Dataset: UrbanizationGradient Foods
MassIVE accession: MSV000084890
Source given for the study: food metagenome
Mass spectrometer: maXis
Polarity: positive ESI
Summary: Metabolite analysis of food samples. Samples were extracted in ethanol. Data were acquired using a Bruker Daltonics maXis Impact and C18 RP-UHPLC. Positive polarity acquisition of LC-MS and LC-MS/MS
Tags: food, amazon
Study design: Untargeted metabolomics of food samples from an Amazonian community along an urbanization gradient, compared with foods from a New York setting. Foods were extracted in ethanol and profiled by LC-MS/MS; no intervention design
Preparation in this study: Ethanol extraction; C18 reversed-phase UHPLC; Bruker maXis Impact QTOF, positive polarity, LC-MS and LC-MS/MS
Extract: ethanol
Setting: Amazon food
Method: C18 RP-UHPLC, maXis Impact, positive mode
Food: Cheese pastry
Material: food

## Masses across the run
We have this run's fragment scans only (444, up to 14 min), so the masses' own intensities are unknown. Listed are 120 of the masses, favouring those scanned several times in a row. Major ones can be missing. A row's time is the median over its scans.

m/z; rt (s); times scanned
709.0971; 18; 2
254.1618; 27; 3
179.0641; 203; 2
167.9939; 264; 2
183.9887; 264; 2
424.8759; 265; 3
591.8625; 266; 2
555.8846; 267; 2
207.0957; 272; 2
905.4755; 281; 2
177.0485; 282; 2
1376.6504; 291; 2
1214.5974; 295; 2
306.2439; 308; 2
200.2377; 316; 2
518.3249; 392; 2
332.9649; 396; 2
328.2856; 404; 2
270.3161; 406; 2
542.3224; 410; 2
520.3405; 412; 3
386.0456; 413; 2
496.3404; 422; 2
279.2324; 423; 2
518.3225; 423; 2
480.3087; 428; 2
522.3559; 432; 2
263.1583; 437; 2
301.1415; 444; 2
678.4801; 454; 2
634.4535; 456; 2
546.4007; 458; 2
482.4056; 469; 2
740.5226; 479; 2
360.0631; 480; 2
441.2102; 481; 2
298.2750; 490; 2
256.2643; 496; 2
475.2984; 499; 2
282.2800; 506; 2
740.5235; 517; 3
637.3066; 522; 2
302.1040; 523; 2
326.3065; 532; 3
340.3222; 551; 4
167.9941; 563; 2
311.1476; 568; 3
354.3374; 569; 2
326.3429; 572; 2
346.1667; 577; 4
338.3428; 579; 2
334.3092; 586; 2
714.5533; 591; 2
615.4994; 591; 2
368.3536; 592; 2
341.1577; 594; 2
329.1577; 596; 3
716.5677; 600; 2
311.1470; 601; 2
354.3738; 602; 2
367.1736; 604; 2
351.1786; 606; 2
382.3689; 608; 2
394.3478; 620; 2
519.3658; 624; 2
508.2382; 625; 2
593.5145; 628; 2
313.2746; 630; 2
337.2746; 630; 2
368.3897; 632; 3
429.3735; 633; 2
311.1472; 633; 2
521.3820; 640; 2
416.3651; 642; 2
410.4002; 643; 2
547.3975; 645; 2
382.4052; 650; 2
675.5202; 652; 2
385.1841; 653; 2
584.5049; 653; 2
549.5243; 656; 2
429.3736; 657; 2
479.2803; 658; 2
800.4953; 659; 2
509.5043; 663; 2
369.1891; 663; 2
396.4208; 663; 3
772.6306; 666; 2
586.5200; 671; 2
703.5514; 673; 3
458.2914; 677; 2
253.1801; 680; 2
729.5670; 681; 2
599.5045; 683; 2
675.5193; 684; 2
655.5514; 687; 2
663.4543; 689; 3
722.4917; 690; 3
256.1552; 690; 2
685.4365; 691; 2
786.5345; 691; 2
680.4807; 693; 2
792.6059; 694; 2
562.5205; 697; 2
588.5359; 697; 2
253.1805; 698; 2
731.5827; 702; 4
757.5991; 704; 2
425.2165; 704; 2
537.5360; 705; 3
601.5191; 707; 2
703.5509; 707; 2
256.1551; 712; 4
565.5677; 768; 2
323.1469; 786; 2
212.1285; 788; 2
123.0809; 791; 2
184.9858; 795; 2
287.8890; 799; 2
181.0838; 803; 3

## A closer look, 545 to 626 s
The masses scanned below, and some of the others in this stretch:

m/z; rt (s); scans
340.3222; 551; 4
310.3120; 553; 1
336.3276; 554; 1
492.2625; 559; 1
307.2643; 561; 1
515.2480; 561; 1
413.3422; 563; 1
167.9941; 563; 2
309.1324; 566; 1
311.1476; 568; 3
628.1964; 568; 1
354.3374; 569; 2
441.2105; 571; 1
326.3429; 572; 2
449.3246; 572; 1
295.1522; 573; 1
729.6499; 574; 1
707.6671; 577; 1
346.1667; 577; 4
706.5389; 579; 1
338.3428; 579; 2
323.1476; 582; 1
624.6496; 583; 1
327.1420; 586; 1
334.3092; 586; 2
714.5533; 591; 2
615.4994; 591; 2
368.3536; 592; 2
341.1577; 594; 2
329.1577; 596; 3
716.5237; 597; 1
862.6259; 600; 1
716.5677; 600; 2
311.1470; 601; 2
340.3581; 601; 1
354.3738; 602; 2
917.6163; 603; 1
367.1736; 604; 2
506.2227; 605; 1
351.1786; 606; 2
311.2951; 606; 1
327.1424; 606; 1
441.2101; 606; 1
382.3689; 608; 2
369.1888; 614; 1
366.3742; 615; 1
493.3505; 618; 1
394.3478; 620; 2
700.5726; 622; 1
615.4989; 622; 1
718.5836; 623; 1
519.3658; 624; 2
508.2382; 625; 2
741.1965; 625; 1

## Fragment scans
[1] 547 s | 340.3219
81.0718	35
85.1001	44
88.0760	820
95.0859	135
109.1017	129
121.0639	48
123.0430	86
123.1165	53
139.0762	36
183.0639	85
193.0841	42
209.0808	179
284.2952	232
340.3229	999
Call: Best ion formula, uncertain: C21H42NO2+. This spectrum alone may not be enough to confirm it. Confidence 0.53.
Candidates for C21H41NO2 [M+H]+, with the chance of each: 1-morpholin-4-ylheptadecan-1-one, CCCCCCCCCCCCCCCCC(=O)N1CCOCC1 (13%); none of these (87%)
Fragment ions: 88.0760 C4H10NO+; 95.0859 C7H11+; 109.1017 C8H13+; 123.1165 C9H15+; 139.0762 C8H11O2+; 284.2952 C18H38NO+ loss of C3H4O; 340.3229 precursor

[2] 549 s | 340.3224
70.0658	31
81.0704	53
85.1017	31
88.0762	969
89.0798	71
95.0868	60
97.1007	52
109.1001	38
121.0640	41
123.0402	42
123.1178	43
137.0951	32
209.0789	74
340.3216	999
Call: Ranked ion formulas (unconfirmed): C21H42NO2+ 0.66. Top candidate: [M+H]+ of C21H41NO2. If C21H42NO2+: peaks explained: 123.1178 C9H15+, 97.1007 C7H13+, 95.0868 C7H11+, 88.0762 C4H10NO+, 81.0704 C6H9+.

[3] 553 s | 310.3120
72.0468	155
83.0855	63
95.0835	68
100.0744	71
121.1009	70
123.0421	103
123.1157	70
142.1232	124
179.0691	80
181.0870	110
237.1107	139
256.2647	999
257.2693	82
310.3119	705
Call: Ion C20H40NO+, likely [M+H]+ of C20H39NO; structure open. Confidence 0.80.
Candidates for C20H41NO2 [M+H-H2O]+, with the chance of each: (2-amino-2-methylpropyl) hexadecanoate, CCCCCCCCCCCCCCCC(=O)OCC(C)(C)N (9%); none of these (91%)
Fragment ions: 83.0855 C6H11+; 121.1009 C9H13+; 142.1232 C8H16NO+ loss of C12H24; 256.2647 C16H34NO+ loss of C4H6; 310.3119 precursor

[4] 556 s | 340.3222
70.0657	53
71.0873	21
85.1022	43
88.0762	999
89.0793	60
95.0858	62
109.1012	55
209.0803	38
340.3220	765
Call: Ion C21H42NO2+, likely [M+H]+ of C21H41NO2; structure open. Confidence 0.80.
Candidates for C21H41NO2 [M+H]+, with the chance of each: 1-morpholin-4-ylheptadecan-1-one, CCCCCCCCCCCCCCCCC(=O)N1CCOCC1 (28%); none of these (72%)
Fragment ions: 70.0657 C4H8N+; 85.1022 C6H13+; 88.0762 C4H10NO+; 95.0858 C7H11+; 109.1012 C8H13+; 340.3220 precursor

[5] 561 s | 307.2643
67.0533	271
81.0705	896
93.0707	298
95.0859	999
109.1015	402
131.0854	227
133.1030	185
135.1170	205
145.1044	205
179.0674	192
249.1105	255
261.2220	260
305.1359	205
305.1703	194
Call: The ion is C20H35O2+. This scan alone may not settle the call. Confidence 0.97.
Fragment ions: 81.0705 C6H9+; 93.0707 C7H9+; 95.0859 C7H11+; 109.1015 C8H13+ loss of C12H22O2; 131.0854 C10H11+; 135.1170 C10H15+ loss of C10H20O2; 261.2220 C18H29O+ loss of C2H6O

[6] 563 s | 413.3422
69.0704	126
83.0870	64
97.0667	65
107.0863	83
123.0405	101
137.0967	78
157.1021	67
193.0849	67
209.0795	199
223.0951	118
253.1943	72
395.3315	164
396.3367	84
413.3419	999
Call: Best ion formula, uncertain: C28H45O2+.

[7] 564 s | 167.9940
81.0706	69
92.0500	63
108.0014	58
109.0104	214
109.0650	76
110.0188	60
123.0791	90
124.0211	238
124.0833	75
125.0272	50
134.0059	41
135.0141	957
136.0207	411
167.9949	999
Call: Likely 2-Mercaptobenzothiazole, Sc1nc2ccccc2s1 or a close isomer (C7H5NS2, [M+H]+). Confidence 0.74. Class: Benzothiazoles.
Candidates for C7H5NS2 [M+H]+, with the chance of each: 2-Mercaptobenzothiazole, Sc1nc2ccccc2s1 (46%); none of these (54%)
Fragment ions: 92.0500 C6H6N+ loss of CS2; 109.0104 C6H5S+ loss of CHNS; 124.0211 C6H6NS+ loss of CS; 134.0059 C7H4NS+ loss of H2S; 135.0141 C7H5NS+•; 167.9949 precursor

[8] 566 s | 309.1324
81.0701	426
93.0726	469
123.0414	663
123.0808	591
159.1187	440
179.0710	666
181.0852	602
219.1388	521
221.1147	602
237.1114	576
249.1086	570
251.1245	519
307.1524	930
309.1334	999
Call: Best ion formula, uncertain: C14H22NaO6+. This spectrum alone may not be enough to confirm it.

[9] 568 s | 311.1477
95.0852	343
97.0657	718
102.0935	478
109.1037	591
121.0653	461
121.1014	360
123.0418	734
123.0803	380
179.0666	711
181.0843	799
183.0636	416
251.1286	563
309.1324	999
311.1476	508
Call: By mass alone: 121.1014 C9H13+, 121.0653 C8H9O+, 97.0657 C6H9O+, 95.0852 C7H11+.

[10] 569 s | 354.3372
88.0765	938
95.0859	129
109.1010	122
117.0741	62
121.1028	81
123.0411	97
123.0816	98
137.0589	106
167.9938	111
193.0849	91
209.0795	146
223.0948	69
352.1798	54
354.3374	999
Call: Ion C22H44NO2+, likely [M+H]+ of C22H43NO2; structure open. This scan alone may not settle the call. Confidence 0.75.
Fragment ions: 88.0765 C4H10NO+; 95.0859 C7H11+; 109.1010 C8H13+; 354.3374 precursor

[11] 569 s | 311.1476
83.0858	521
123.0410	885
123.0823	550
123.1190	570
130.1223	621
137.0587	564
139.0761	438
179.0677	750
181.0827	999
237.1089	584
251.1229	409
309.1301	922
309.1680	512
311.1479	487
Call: Best ion formula, uncertain: C14H24NaO6+. This spectrum alone may not be enough to confirm it.

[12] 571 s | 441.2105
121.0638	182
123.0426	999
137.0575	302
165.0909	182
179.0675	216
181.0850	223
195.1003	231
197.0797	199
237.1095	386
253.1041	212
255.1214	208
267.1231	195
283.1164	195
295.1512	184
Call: Ion C20H34NaO9+, likely [M+Na]+ of C20H34O9; structure open. Confidence 0.83.
Fragment ions: 137.0575 C6H10NaO2+; 165.0909 C10H13O2+; 179.0675 C8H12NaO3+; 181.0850 C8H14NaO3+; 195.1003 C9H16NaO3+; 197.0797 C8H14NaO4+; 237.1095 C11H18NaO4+; 255.1214 C11H20NaO5+ loss of C9H14O4; 267.1231 C14H19O5+; 283.1164 C12H20NaO6+ loss of C8H14O3; 295.1512 C14H24NaO5+ loss of C6H10O4

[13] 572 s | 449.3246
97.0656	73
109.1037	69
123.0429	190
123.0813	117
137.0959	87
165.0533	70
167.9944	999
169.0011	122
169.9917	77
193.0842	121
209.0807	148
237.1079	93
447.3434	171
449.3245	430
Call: By mass alone: 97.0656 C6H9O+.

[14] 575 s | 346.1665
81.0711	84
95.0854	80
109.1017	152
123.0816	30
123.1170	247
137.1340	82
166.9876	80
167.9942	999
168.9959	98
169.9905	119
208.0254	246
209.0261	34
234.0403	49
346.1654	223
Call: Best ion formula, uncertain: C19H24NO5+. This spectrum alone may not be enough to confirm it. Confidence 0.69.
Fragment ions: 81.0711 C6H9+; 95.0854 C7H11+; 109.1017 C8H13+; 123.1170 C9H15+; 208.0254 C9H6NO5+ loss of C10H18; 234.0403 C11H8NO5+ loss of C8H16; 346.1654 precursor

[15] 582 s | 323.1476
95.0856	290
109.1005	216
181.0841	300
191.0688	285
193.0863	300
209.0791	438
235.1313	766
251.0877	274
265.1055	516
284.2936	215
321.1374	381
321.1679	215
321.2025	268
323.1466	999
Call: Best ion formula, uncertain: C15H24NaO6+. Confidence 0.53.
Fragment ions: 95.0856 C7H11+; 109.1005 C8H13+; 181.0841 C8H14NaO3+ loss of C7H10O3; 191.0688 C9H12NaO3+ loss of C6H12O3; 193.0863 C11H13O3+; 209.0791 C9H14NaO4+ loss of C6H10O2; 235.1313 C12H20NaO3+ loss of C3H4O3; 265.1055 C12H18NaO5+ loss of C3H6O; 323.1466 precursor

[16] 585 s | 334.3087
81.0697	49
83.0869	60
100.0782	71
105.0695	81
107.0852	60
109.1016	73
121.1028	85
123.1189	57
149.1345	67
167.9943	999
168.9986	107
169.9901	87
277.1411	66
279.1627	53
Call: By mass alone: 109.1016 C8H13+, 107.0852 C8H11+, 105.0695 C8H9+.

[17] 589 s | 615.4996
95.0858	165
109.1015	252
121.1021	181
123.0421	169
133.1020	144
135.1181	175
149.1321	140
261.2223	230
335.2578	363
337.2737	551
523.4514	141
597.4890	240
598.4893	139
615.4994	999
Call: Best ion formula, uncertain: C39H67O5+.
Fragment ions: 95.0858 C7H11+; 109.1015 C8H13+; 121.1021 C9H13+; 133.1020 C10H13+; 135.1181 C10H15+; 149.1321 C11H17+; 261.2223 C18H29O+; 335.2578 C21H35O3+; 337.2737 C21H37O3+; 523.4514 C36H59O2+ loss of C3H8O3; 597.4890 C39H65O4+ loss of H2O; 615.4994 precursor

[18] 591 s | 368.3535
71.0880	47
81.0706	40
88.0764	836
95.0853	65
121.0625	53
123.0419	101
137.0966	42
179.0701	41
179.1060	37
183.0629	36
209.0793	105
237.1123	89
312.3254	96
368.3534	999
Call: Ranked ion formulas (unconfirmed): C23H46NO2+ 0.50. Top candidate: [M+H]+ of C23H45NO2. If C23H46NO2+: assigned ions: 137.0966 C9H13O+, 95.0853 C7H11+, 88.0764 C4H10NO+, 81.0706 C6H9+.

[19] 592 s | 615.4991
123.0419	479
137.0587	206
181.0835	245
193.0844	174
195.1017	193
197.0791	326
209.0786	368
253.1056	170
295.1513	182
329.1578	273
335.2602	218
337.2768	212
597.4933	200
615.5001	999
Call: Best ion formula, uncertain: C39H67O5+. This scan alone may not settle the call.

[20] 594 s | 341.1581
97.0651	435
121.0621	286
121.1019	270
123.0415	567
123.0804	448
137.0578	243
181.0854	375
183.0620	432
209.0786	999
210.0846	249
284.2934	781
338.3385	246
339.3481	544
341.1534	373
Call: Best ion formula, uncertain: C15H26NaO7+. Another ion of the same compound would help confirm this. Confidence 0.76.
Fragment ions: 97.0651 C6H9O+; 121.0621 C6H10NaO+; 121.1019 C9H13+; 137.0578 C6H10NaO2+; 209.0786 C9H14NaO4+ loss of C6H12O3

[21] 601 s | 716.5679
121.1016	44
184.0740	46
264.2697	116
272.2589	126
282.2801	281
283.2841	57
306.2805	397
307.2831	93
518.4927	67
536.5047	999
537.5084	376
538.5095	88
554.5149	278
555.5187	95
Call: Ion C40H78NO9+, likely [M+H]+ of C40H77NO9; structure open. Confidence 0.97. Class: Sphingolipids.
Fragment ions: 121.1016 C9H13+; 264.2697 C18H34N+; 272.2589 C16H34NO2+; 282.2801 C18H36NO+; 306.2805 C20H36NO+; 518.4927 C34H64NO2+ loss of C6H14O7; 536.5047 C34H66NO3+ loss of C6H12O6; 554.5149 C34H68NO4+ loss of C6H10O5

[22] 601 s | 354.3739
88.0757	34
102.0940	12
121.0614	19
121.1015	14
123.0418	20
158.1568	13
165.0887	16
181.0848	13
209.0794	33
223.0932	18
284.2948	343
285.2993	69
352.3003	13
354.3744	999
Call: Ion C23H48NO+, likely [M+H]+ of C23H47NO; structure open. Confidence 0.93.
Candidates for C23H47NO [M+H]+, with the chance of each: N-(3-methylbutyl)octadecanamide, CCCCCCCCCCCCCCCCCC(=O)NCCC(C)C (12%); amylamine-C18:0, CCCCCCCCCCCCCCCCCC(=O)NCCCCC (11%); none of these (77%)
Fragment ions: 88.0757 C4H10NO+; 121.1015 C9H13+; 284.2948 C18H38NO+ loss of C5H10; 354.3744 precursor

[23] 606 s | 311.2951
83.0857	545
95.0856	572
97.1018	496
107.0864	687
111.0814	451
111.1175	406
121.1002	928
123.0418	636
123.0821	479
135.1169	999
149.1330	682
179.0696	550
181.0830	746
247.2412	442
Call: Ion C20H39O2+, likely [M+H]+ of C20H38O2; structure open.

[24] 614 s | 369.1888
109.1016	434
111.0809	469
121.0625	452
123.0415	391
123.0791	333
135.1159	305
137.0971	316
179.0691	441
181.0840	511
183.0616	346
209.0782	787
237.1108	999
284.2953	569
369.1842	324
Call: By mass alone: 137.0971 C9H13O+, 111.0809 C7H11O+, 109.1016 C8H13+.

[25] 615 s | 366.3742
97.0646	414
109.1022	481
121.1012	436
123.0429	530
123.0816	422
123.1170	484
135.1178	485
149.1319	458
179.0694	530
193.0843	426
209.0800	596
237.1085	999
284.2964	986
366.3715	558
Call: By mass alone: 135.1178 C10H15+, 123.1170 C9H15+, 121.1012 C9H13+, 109.1022 C8H13+.

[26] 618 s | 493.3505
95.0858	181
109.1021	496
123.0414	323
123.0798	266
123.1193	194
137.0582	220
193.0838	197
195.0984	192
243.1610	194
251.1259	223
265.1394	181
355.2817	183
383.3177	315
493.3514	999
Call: Best ion formula, uncertain: C27H50NaO6+. Confidence 0.53.
Fragment ions: 95.0858 C7H11+; 109.1021 C8H13+; 137.0582 C6H10NaO2+; 193.0838 C9H14NaO3+; 251.1259 C12H20NaO4+; 355.2817 C19H40NaO4+ loss of C8H10O2; 383.3177 C23H43O4+ loss of C4H7NaO2; 493.3514 precursor

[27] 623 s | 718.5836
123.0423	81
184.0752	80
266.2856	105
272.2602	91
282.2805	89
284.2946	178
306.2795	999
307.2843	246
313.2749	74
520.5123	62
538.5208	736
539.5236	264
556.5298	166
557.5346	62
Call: A weak lead: HexCer 34:0;O3, C40H79NO9, [M+H]+. Confidence 0.60.
Fragment ions: 266.2856 C18H36N+; 272.2602 C16H34NO2+; 282.2805 C18H36NO+; 284.2946 C18H38NO+; 306.2795 C20H36NO+; 313.2749 C19H37O3+; 520.5123 C34H66NO2+ loss of C6H14O7; 538.5208 C34H68NO3+ loss of C6H12O6; 556.5298 C34H70NO4+ loss of C6H10O5

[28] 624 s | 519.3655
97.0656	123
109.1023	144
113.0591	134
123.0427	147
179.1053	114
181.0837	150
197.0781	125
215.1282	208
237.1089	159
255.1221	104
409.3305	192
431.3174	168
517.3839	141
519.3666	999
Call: By mass alone: 97.0656 C6H9O+.

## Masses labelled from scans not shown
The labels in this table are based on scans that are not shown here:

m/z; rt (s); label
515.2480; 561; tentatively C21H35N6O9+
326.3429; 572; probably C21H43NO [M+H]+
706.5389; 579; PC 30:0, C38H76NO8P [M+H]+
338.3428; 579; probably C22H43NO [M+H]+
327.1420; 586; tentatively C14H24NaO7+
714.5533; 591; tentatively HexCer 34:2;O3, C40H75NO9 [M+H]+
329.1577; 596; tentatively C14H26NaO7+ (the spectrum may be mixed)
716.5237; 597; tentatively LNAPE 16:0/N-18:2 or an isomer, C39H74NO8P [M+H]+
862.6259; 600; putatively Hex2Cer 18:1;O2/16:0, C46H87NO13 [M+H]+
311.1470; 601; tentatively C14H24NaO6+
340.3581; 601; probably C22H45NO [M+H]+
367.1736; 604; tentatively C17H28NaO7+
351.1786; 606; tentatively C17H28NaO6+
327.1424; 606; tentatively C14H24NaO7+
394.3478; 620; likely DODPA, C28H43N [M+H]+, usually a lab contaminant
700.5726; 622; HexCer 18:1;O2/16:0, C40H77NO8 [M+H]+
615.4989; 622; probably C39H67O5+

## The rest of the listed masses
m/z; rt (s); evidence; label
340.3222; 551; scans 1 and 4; probably C21H41NO2 [M+H]+
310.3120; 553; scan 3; probably C20H39NO [M+H]+
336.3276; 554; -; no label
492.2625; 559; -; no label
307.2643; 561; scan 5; probably C20H35O2+
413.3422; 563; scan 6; tentatively C28H45O2+
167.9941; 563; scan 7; likely 2-Mercaptobenzothiazole or an isomer, C7H5NS2 [M+H]+, usually a lab contaminant
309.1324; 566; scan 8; tentatively C14H22NaO6+
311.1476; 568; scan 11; tentatively C14H24NaO6+
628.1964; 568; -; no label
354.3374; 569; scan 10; probably C22H43NO2 [M+H]+
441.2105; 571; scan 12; probably C20H34O9 [M+Na]+
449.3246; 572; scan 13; no label
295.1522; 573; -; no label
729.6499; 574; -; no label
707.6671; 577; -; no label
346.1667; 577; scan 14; tentatively C19H24NO5+
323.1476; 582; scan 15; tentatively C15H24NaO6+
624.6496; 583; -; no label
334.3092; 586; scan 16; no label
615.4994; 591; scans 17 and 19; tentatively C39H67O5+
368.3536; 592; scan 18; no label
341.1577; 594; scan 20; tentatively C15H26NaO7+
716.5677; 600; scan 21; probably C40H77NO9 [M+H]+
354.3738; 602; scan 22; probably C23H47NO [M+H]+
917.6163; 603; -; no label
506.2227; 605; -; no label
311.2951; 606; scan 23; probably C20H38O2 [M+H]+
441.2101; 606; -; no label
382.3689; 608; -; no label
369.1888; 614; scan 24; no label
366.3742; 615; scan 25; no label
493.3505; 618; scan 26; tentatively C27H50NaO6+
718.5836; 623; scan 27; tentatively HexCer 34:0;O3, C40H79NO9 [M+H]+
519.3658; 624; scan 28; no label
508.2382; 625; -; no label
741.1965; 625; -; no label